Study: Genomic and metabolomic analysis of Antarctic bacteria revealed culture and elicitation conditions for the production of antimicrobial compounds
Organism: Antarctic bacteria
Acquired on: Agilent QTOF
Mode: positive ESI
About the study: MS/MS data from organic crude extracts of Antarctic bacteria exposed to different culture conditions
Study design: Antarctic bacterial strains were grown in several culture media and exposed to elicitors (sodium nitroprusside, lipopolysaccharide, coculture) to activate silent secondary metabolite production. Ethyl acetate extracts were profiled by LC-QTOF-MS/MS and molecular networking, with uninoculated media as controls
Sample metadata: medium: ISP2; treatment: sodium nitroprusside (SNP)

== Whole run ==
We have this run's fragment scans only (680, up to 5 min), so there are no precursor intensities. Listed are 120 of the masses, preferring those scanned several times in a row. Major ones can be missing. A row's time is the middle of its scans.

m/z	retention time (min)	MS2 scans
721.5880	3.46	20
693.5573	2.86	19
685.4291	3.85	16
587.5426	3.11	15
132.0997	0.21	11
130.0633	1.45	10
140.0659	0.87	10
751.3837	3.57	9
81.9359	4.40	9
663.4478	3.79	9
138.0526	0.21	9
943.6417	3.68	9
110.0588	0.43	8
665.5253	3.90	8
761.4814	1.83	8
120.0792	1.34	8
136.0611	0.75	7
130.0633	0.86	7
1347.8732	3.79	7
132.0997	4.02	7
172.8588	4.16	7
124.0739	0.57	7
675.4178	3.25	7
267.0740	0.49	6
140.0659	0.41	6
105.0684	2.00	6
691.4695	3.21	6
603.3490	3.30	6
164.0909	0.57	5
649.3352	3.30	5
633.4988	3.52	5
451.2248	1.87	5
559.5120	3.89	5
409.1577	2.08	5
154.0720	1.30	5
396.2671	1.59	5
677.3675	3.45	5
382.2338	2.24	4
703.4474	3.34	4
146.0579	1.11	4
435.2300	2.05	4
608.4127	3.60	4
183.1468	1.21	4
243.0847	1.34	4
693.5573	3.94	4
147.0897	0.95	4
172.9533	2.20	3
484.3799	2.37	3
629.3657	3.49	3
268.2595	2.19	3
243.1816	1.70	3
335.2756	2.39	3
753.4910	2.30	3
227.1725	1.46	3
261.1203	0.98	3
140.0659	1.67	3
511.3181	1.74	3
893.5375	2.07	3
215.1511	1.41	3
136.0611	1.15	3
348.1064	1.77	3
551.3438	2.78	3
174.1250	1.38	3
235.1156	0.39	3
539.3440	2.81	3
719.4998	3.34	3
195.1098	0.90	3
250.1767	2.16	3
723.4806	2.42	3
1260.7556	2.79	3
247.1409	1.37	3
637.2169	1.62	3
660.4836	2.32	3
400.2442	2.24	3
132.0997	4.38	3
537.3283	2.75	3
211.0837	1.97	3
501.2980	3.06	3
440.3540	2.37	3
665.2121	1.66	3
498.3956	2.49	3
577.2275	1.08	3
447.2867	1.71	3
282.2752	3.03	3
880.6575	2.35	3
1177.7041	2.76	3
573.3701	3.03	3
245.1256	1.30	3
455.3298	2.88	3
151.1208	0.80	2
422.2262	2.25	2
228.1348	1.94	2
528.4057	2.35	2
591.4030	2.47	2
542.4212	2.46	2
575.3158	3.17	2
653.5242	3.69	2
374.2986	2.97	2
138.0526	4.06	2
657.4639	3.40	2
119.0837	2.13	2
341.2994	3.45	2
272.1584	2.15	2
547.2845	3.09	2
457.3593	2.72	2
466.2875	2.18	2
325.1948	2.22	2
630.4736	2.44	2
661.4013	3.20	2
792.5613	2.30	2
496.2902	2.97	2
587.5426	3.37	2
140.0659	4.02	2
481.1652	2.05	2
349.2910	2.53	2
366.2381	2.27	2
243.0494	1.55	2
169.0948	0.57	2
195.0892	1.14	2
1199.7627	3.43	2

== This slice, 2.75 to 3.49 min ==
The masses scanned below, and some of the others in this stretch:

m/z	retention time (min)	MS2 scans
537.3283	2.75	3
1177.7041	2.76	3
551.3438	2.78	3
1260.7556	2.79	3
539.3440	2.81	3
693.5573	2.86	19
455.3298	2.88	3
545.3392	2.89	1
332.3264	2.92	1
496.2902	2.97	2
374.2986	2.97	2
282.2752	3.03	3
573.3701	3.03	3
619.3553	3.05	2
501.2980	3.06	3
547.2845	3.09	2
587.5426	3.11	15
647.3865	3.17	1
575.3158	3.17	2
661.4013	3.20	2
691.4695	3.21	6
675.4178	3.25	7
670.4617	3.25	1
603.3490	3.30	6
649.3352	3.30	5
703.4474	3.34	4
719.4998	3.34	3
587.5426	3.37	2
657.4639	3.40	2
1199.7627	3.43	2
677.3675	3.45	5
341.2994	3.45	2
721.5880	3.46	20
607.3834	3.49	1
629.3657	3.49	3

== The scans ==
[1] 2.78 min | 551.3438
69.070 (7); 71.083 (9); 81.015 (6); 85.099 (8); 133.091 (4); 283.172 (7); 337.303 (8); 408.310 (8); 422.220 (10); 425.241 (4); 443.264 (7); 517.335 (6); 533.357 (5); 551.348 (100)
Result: Small ions: 85.099 C6H13+, 69.070 C5H9+. Formula: undetermined. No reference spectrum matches.

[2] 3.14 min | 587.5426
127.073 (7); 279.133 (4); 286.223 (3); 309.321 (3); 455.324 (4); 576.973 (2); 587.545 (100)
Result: The ion is C36H72N2NaO2+. Another ion of the same compound would help confirm this.

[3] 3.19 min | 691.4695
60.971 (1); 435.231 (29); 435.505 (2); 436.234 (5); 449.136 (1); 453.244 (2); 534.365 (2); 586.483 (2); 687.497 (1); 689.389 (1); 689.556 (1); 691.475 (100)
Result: Ion formula probably C40H65O9+. What was isolated is the M+2 isotope of that ion.

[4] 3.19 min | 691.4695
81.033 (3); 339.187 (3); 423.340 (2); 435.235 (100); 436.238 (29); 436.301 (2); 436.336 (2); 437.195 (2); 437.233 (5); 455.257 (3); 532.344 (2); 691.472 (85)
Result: Ion formula probably C40H65O9+. What was isolated is the M+2 isotope of that ion.

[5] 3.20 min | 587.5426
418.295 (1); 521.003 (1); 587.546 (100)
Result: The ion is C36H72N2NaO2+. Another ion of the same compound would help confirm this.

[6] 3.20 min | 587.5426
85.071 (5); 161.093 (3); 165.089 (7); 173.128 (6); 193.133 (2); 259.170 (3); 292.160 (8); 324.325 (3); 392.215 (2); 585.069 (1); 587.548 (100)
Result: Ion formula probably C36H72N2NaO2+. Another ion of the same compound would help confirm this.

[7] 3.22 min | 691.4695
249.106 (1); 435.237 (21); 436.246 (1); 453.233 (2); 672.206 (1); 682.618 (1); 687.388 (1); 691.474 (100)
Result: Ion formula probably C40H65O9+. What was isolated is the M+2 isotope of that ion.

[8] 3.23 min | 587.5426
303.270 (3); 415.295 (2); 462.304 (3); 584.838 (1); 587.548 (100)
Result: The ion is C36H72N2NaO2+. Another ion of the same compound would help confirm this.

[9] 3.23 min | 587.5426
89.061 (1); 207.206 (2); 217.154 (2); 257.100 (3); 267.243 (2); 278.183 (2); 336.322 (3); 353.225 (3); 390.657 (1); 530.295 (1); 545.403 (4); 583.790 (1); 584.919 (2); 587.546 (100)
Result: The ion is C36H72N2NaO2+. Another ion of the same compound would help confirm this.

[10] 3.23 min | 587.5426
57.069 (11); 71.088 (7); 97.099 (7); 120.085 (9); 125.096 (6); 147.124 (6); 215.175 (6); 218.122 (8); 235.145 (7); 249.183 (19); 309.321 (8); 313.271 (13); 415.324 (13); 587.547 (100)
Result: The ion is C36H72N2NaO2+. Another ion of the same compound would help confirm this.

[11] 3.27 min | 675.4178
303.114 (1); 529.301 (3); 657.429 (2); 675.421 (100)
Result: Ion formula probably C40H60NaO7+. This scan alone may not settle the call.

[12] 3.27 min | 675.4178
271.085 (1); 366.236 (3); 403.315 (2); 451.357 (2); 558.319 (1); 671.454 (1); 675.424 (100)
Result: Ion formula probably C40H60NaO7+. This scan alone may not settle the call.
Peaks: 403.315 C24H44NaO3+; 675.424 precursor

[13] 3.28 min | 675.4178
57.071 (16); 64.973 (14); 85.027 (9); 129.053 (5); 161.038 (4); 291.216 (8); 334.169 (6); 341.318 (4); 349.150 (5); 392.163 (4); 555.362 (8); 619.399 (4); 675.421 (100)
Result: Ion formula probably C40H60NaO7+. This scan alone may not settle the call.
Peaks: 57.071 C4H9+; 291.216 C15H31O5+; 675.421 precursor

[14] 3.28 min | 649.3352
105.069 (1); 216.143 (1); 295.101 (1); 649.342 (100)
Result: Ion formula probably C39H45N4O5+.
Structure candidates for C39H44N4O5 [M+H]+, most likely first: 0.40 COC(=O)c1ccc(-c2ccc(-c3noc(C4CCN(CCc5ccccc5)CC4)n3)cc2)cc1C1=CCN(C(=O)OC(C)(C)C)CC1; 0.60 something else
Peaks: 105.069 C8H9+; 295.101 C12H15N4O5+; 649.342 precursor

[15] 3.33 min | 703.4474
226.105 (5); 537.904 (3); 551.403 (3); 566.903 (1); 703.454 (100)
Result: Likely formula C42H64O7 ([M+Na]+, ion C42H64NaO7+). This scan alone may not settle the call.
Structure candidates for C42H64O7 [M+Na]+, most likely first: 0.35 CCCCCCCCCCCCCCCCCC(=O)OCC(O)C1OC(c2ccc(C)c(C)c2)OC2COC(c3ccc(C)c(C)c3)OC21; 0.65 something else

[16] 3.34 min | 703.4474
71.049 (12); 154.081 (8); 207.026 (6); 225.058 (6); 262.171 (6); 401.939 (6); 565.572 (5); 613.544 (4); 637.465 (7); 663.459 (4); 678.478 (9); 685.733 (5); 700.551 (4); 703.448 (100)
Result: Ion formula probably C42H64NaO7+. This scan alone may not settle the call.

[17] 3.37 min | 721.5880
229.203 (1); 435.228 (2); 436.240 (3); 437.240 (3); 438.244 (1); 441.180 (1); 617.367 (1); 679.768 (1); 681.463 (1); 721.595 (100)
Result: Ion formula probably C51H77O2+. This scan alone may not settle the call.

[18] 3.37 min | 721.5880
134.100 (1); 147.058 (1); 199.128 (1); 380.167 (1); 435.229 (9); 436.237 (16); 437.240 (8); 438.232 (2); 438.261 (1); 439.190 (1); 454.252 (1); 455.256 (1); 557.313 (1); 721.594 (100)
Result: Ion formula probably C51H77O2+. This scan alone may not settle the call.

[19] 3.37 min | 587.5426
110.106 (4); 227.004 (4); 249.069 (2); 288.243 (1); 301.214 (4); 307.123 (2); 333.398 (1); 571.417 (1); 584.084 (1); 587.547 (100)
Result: The ion is C36H72N2NaO2+. Another ion of the same compound would help confirm this.

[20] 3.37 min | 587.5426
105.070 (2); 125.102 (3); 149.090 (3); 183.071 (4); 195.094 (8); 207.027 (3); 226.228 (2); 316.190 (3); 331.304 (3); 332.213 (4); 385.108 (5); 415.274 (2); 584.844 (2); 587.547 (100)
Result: The ion is C36H72N2NaO2+. Another ion of the same compound would help confirm this.

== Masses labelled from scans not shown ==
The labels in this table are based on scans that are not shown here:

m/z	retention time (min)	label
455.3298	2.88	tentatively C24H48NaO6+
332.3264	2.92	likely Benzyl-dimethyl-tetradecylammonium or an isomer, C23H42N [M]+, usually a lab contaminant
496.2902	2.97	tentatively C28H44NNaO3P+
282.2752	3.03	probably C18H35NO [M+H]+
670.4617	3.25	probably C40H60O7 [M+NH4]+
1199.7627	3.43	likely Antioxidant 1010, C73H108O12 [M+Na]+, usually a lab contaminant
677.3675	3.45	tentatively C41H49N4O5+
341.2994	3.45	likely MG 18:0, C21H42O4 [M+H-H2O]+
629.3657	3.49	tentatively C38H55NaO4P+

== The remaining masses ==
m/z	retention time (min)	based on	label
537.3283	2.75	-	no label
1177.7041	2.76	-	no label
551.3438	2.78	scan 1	no label
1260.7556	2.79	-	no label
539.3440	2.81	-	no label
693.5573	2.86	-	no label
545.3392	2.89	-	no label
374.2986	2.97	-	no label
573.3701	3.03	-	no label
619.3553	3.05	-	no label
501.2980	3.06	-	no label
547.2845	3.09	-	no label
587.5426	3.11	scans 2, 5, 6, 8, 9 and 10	probably C36H72N2NaO2+
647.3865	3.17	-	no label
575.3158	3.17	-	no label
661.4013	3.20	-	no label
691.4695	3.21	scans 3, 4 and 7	perhaps an isotope peak of C40H65O9+
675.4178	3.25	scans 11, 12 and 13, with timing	probably [M+Na]+ of the molecule that gives 670.4617 (C40H60O7)
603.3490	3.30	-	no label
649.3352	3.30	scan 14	tentatively C39H45N4O5+
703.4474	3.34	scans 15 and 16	probably C42H64O7 [M+Na]+
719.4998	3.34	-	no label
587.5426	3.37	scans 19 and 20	probably C36H72N2NaO2+
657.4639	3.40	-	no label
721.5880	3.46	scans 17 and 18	tentatively C51H77O2+
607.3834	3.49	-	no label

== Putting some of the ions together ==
- At 3.25 min, 2 masses probably come from one molecule, C40H60O7: 670.4617 [M+NH4]+ and 675.4178 [M+Na]+.